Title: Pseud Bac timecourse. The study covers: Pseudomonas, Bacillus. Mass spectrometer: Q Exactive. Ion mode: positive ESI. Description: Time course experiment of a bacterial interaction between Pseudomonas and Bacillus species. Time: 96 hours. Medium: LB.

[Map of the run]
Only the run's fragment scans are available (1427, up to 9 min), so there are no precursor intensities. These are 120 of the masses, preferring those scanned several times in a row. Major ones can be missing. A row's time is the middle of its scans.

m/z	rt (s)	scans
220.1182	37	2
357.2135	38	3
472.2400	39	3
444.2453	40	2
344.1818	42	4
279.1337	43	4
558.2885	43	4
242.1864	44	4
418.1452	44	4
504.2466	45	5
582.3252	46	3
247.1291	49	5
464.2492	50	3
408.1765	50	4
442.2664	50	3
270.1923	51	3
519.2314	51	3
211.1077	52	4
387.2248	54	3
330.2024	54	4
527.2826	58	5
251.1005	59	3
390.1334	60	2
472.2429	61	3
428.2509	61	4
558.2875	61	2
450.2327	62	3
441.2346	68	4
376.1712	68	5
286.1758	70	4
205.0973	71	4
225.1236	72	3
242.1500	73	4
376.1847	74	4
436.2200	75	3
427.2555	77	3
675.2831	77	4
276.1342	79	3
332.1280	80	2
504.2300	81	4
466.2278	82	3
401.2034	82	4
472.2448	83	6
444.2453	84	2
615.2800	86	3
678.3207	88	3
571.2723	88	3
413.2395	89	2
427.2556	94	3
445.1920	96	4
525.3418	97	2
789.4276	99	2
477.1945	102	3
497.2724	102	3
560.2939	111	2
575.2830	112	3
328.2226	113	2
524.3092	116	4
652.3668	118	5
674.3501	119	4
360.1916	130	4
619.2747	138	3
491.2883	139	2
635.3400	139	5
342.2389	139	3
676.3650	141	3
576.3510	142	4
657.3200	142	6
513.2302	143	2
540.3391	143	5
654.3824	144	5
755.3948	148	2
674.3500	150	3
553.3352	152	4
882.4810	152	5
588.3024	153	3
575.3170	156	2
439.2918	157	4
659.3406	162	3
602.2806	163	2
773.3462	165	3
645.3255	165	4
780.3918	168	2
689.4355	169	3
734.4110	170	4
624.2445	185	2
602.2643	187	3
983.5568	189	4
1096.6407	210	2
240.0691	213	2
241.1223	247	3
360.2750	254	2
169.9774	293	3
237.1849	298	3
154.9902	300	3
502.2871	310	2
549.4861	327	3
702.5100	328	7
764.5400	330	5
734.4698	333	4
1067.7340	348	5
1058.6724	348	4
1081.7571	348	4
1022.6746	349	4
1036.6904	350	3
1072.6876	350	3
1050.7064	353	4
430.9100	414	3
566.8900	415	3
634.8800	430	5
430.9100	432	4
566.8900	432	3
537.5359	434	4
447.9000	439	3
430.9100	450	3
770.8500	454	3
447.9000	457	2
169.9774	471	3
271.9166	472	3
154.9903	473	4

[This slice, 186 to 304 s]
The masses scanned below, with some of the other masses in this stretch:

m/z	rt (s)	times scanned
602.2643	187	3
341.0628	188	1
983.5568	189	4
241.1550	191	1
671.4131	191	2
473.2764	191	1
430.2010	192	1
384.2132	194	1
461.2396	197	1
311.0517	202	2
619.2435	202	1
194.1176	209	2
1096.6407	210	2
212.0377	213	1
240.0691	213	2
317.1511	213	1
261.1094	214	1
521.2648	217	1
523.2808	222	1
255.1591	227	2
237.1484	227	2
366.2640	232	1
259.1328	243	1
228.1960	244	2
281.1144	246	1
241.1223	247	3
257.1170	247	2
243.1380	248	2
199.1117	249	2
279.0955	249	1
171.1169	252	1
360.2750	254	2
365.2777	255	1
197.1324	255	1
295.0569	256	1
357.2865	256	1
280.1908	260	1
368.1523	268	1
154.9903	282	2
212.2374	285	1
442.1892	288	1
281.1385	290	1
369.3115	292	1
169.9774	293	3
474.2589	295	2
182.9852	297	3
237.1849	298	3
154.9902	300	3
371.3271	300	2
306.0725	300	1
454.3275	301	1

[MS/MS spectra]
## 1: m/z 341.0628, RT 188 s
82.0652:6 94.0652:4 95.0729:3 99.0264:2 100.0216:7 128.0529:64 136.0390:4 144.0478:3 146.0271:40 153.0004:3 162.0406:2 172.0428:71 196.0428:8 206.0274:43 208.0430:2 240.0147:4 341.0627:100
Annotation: Ion C14H17N2O4S2+, likely [M+H]+ of C14H16N2O4S2; structure open. Estimated probability 0.99. Class: Carboxylic acids and derivatives.
Peak formulas, by exact mass:
- 82.0652 = C5H8N+
- 94.0652 = C6H8N+
- 100.0216 = C4H6NS+
- 128.0529 = C6H10NS+
- 136.0390 = C7H6NO2+
- 144.0478 = C6H10NOS+
- 146.0271 = C5H8NO2S+
- 153.0004 = C7H5O2S+
- 172.0428 = C7H10NO2S+
- 196.0428 = C9H10NO2S+
- 206.0274 = C10H8NO2S+
- 240.0147 = C10H10NO2S2+
- 341.0627 = C14H17N2O4S2+ precursor

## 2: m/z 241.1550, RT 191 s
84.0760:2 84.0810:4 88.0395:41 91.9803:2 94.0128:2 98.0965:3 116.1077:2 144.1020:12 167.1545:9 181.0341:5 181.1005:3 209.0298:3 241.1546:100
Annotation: The ion is C12H21N2O3+. Estimated probability 0.99. Class: Carboxylic acids and derivatives.
Peak formulas, by exact mass:
- 84.0810 = C5H10N+
- 88.0395 = C3H6NO2+
- 98.0965 = C6H12N+
- 116.1077 = C6H14NO+
- 144.1020 = C7H14NO2+ loss of C5H7NO
- 167.1545 = C10H19N2+ loss of C2H2O3
- 241.1546 = C12H21N2O3+ precursor

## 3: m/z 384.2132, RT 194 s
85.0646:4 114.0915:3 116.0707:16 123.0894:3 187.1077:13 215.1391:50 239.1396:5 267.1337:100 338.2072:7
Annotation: Ion C18H30N3O6+, likely [M+H]+ of C18H29N3O6; structure open. Estimated probability 0.99.
Peak formulas, by exact mass:
- 85.0646 = C5H9O+
- 116.0707 = C5H10NO2+
- 187.1077 = C8H15N2O3+
- 215.1391 = C10H19N2O3+
- 239.1396 = C12H19N2O3+
- 267.1337 = C13H19N2O4+
- 338.2072 = C17H28N3O4+ loss of CH2O2

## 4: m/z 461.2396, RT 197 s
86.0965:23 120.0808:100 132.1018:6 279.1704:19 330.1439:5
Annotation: Ion C23H33N4O6+, likely [M+H]+ of C23H32N4O6; structure open. Estimated probability 0.88.
Ranked candidates for C23H32N4O6 [M+H]+:
- CC(C)CC(NC(=O)C(Cc1ccccc1)NC(=O)C(C)NC(=O)C1CCC(=O)N1)C(=O)O (in silico) (10%)
- CCC(C)C(NC(=O)C(Cc1ccccc1)NC(=O)C(C)NC(=O)C1CCC(=O)N1)C(=O)O (in silico) (5%)
- something else (85%)
Peak formulas, by exact mass:
- 86.0965 = C5H12N+
- 120.0808 = C8H10N+
- 132.1018 = C6H14NO2+
- 279.1704 = C15H23N2O3+

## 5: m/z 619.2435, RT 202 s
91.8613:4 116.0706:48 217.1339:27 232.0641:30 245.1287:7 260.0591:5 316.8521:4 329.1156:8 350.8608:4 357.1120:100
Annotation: Best ion formula, uncertain: C29H39N4O9S+. Estimated probability 0.69.
Peak formulas, by exact mass:
- 116.0706 = C5H10NO2+
- 217.1339 = C13H17N2O+
- 232.0641 = C9H14NO4S+
- 245.1287 = C14H17N2O2+
- 260.0591 = C10H14NO5S+
- 357.1120 = C15H21N2O6S+

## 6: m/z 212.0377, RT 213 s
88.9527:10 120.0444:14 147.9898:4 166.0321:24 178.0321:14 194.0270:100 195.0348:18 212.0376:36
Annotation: Ion C9H10NO3S+, likely [M+H]+ of C9H9NO3S; structure open. Estimated probability 0.92.
Peak formulas, by exact mass:
- 120.0444 = C7H6NO+ loss of C2H4O2S
- 166.0321 = C8H8NOS+ loss of CH2O2
- 194.0270 = C9H8NO2S+ loss of H2O
- 195.0348 = C9H9NO2S+•
- 212.0376 = C9H10NO3S+ precursor

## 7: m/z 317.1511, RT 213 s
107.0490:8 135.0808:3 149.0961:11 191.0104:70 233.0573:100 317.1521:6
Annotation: Ion C15H26O5P+, likely [M+H]+ of C15H25O5P; structure open. Estimated probability 0.99.
Peak formulas, by exact mass:
- 107.0490 = C7H7O+
- 149.0961 = C10H13O+
- 191.0104 = C6H8O5P+
- 233.0573 = C9H14O5P+ loss of C6H12
- 317.1521 = C15H26O5P+ precursor

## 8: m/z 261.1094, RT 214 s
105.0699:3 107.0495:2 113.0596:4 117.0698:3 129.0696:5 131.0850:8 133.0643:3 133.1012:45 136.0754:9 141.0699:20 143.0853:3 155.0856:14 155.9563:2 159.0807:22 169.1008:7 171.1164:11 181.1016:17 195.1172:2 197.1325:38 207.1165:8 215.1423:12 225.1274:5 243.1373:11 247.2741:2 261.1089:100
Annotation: Best ion formula, uncertain: C13H18NaO4+. This spectrum alone may not be enough to confirm it. Estimated probability 0.63.
Peak formulas, by exact mass:
- 105.0699 = C8H9+
- 107.0495 = C7H7O+
- 113.0596 = C6H9O2+
- 117.0698 = C9H9+
- 129.0696 = C10H9+
- 131.0850 = C10H11+
- 133.0643 = C9H9O+
- 133.1012 = C10H13+
- 141.0699 = C11H9+
- 143.0853 = C11H11+
- 155.0856 = C12H11+
- 159.0807 = C11H11O+
- 169.1008 = C13H13+
- 261.1089 = C13H18NaO4+ precursor

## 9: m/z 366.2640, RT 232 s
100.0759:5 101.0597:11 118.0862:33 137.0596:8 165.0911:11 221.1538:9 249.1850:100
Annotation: The ion is C21H36NO4+. Estimated probability 1.00.
Peak formulas, by exact mass:
- 100.0759 = C5H10NO+
- 101.0597 = C5H9O2+
- 118.0862 = C5H12NO2+
- 137.0596 = C8H9O2+
- 165.0911 = C10H13O2+
- 221.1538 = C14H21O2+
- 249.1850 = C16H25O2+

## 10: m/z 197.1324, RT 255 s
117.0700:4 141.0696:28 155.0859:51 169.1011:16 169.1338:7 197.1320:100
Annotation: The ion is C15H17+. Estimated probability 1.00.
Peak formulas, by exact mass:
- 117.0700 = C9H9+ loss of C6H8
- 141.0696 = C11H9+ loss of C4H8
- 155.0859 = C12H11+ loss of C3H6
- 169.1011 = C13H13+ loss of C2H4
- 197.1320 = C15H17+ precursor

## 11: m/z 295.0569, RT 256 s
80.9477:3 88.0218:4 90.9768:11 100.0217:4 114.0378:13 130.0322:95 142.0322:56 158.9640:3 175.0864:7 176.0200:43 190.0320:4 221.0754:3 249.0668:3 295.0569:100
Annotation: Ion C13H15N2O2S2+, likely [M+H]+ of C13H14N2O2S2; structure open. Estimated probability 0.89.
Ranked candidates for C13H14N2O2S2 [M+H]+:
- CN1C(=O)CSC1C1CSC(c2ccccc2O)=N1 (in silico) (19%)
- something else (81%)
Peak formulas, by exact mass:
- 88.0218 = C3H6NS+
- 100.0217 = C4H6NS+
- 114.0378 = C5H8NS+
- 130.0322 = C5H8NOS+
- 142.0322 = C6H8NOS+
- 175.0864 = C10H11N2O+
- 176.0200 = C6H10NOS2+
- 190.0320 = C10H8NOS+
- 295.0569 = C13H15N2O2S2+ precursor

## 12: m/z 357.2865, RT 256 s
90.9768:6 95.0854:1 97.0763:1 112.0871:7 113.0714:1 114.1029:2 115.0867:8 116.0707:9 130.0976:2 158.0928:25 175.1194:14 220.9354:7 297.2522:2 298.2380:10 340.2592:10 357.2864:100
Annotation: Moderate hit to Arg-C12:0, CCCCCCCCCCCC(=O)NC(CCCN=C(N)N)C(=O)O; C18H36N4O3 as [M+H]+. The formula is firmer than the structure. Branching and double-bond position are not determined by this spectrum.
Peak formulas, by exact mass:
- 95.0854 = C7H11+
- 97.0763 = C5H9N2+
- 112.0871 = C5H10N3+
- 113.0714 = C5H9N2O+
- 114.1029 = C5H12N3+
- 115.0867 = C5H11N2O+
- 116.0707 = C5H10NO2+
- 130.0976 = C5H12N3O+
- 158.0928 = C6H12N3O2+
- 175.1194 = C6H15N4O2+
- 298.2380 = C17H32NO3+ loss of CH5N3
- 340.2592 = C18H34N3O3+ loss of NH3
- 357.2864 = C18H37N4O3+ precursor

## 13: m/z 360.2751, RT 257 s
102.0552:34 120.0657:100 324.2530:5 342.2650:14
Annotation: Ion C19H38NO5+, likely [M+H]+ of C19H37NO5; structure open. Estimated probability 0.99. Class: Carboxylic acids and derivatives.
Ranked candidates for C19H37NO5 [M+H]+:
- CC(O)C(NC(=O)CCCCCCCCCCCCCCO)C(=O)O (in silico) (9%)
- CCCCCCCCCCCCC(O)CC(=O)NC(C(=O)O)C(C)O (in silico) (5%)
- 4-hydroxy-2-(3-hydroxypentadecanoylamino)butanoic acid, CCCCCCCCCCCCC(O)CC(=O)NC(CCO)C(=O)O (in silico) (3%)
- something else (83%)
Peak formulas, by exact mass:
- 102.0552 = C4H8NO2+
- 120.0657 = C4H10NO3+
- 324.2530 = C19H34NO3+ loss of 2 H2O
- 342.2650 = C19H36NO4+ loss of H2O

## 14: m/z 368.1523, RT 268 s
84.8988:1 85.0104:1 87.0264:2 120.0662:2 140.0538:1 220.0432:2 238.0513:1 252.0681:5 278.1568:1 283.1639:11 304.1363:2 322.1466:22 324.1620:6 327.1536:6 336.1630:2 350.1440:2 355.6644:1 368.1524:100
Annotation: Best ion formula, uncertain: C18H26NO5S+. Estimated probability 0.76.
Peak formulas, by exact mass:
- 87.0264 = C4H7S+
- 120.0662 = C4H10NO3+
- 140.0538 = C7H10NS+
- 220.0432 = C11H10NO2S+
- 252.0681 = C12H14NO3S+
- 278.1568 = C16H24NOS+ loss of C2H2O4
- 304.1363 = C17H22NO2S+ loss of CH2O2 + H2O
- 322.1466 = C17H24NO3S+ loss of CH2O2
- 324.1620 = C17H26NO3S+ loss of CO2
- 368.1524 = C18H26NO5S+ precursor

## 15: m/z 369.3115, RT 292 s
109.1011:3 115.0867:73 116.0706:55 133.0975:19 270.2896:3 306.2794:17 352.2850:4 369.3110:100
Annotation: Ion C21H41N2O3+, likely [M+H]+ of C21H40N2O3; structure open. Estimated probability 1.00. Class: Carboxylic acids and derivatives.
Peak formulas, by exact mass:
- 115.0867 = C5H11N2O+
- 116.0706 = C5H10NO2+
- 133.0975 = C5H13N2O2+
- 306.2794 = C20H36NO+ loss of CH5NO2
- 352.2850 = C21H38NO3+ loss of NH3
- 369.3110 = C21H41N2O3+ precursor

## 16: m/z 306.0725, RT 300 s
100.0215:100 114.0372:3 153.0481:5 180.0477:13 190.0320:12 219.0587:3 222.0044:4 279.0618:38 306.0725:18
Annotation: Ion C14H16N3OS2+, likely [M+H]+ of C14H15N3OS2; structure open. Estimated probability 0.74.
Ranked candidates for C14H15N3OS2 [M+H]+:
- CN1C(C#N)CSC1C1CSC(c2ccccc2O)=N1 (in silico) (16%)
- something else (84%)
Peak formulas, by exact mass:
- 100.0215 = C4H6NS+
- 153.0481 = C7H9N2S+
- 180.0477 = C9H10NOS+
- 190.0320 = C10H8NOS+
- 279.0618 = C13H15N2OS2+ loss of HCN
- 306.0725 = C14H16N3OS2+ precursor

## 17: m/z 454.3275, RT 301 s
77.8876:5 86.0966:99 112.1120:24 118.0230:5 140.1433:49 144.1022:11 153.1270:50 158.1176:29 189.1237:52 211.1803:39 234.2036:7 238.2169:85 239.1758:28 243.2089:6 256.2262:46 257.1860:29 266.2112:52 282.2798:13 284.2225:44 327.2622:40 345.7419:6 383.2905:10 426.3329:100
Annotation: Ion C24H44N3O5+, likely [M+H]+ of C24H43N3O5; structure open. Estimated probability 0.99. Class: Peptidomimetics.
Peak formulas, by exact mass:
- 86.0966 = C5H12N+
- 112.1120 = C7H14N+
- 140.1433 = C9H18N+
- 144.1022 = C7H14NO2+
- 153.1270 = C10H17O+
- 158.1176 = C8H16NO2+
- 189.1237 = C8H17N2O3+
- 211.1803 = C12H23N2O+
- 238.2169 = C15H28NO+
- 239.1758 = C13H23N2O2+
- 257.1860 = C13H25N2O3+
- 266.2112 = C16H28NO2+
- 282.2798 = C18H36NO+
- 284.2225 = C16H30NO3+
- 383.2905 = C21H39N2O4+ loss of C3H5NO
- 426.3329 = C23H44N3O4+ loss of CO

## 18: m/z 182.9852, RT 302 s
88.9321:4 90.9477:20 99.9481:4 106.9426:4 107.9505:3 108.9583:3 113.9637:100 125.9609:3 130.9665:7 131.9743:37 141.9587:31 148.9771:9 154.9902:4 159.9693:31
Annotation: Reads as inorganic or metal-containing ion. Estimated probability 0.80.

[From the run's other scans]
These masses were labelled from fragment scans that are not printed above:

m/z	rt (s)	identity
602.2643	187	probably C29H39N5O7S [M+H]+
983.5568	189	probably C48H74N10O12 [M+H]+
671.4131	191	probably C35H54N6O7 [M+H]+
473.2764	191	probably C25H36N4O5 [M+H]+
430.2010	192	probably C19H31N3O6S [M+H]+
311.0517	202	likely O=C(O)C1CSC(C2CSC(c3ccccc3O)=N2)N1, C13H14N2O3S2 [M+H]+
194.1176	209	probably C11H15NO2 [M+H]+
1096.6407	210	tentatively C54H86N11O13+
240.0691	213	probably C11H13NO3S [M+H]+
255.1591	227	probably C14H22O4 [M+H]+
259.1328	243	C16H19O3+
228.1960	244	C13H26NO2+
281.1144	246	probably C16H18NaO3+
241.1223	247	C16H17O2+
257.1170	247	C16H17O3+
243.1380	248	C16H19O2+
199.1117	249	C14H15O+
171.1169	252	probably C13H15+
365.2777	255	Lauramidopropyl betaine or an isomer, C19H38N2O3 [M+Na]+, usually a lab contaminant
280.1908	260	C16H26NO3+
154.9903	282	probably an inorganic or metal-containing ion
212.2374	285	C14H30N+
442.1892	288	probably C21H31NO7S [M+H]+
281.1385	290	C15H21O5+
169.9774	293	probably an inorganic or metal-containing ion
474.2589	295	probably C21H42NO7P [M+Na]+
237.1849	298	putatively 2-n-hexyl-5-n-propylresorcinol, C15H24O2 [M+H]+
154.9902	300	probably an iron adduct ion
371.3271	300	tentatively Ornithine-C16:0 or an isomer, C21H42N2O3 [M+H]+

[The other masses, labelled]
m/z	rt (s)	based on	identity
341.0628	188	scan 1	probably C14H16N2O4S2 [M+H]+
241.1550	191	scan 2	C12H21N2O3+
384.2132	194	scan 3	probably C18H29N3O6 [M+H]+
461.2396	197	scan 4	probably C23H32N4O6 [M+H]+
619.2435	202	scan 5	tentatively C29H39N4O9S+
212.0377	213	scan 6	probably C9H9NO3S [M+H]+
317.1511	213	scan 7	probably C15H25O5P [M+H]+
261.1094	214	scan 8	tentatively C13H18NaO4+
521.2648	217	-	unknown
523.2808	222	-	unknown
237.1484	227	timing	probably [M+H-H2O]+ of the molecule that gives 255.1591 (C14H22O4)
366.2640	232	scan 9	C21H36NO4+
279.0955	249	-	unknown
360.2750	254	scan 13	probably C19H37NO5 [M+H]+
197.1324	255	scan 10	C15H17+
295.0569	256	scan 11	probably C13H14N2O2S2 [M+H]+
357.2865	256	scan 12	tentatively Arg-C12:0 or an isomer, C18H36N4O3 [M+H]+
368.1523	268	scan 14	tentatively C18H26NO5S+
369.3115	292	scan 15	probably C21H40N2O3 [M+H]+
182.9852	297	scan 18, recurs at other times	probably an inorganic or metal-containing ion (perhaps background, or a peak's tail)
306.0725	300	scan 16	probably C14H15N3OS2 [M+H]+
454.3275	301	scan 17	probably C24H43N3O5 [M+H]+

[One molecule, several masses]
- At 227 s, 2 masses probably come from one molecule, C14H22O4: 255.1591 [M+H]+ and 237.1484 [M+H-H2O]+.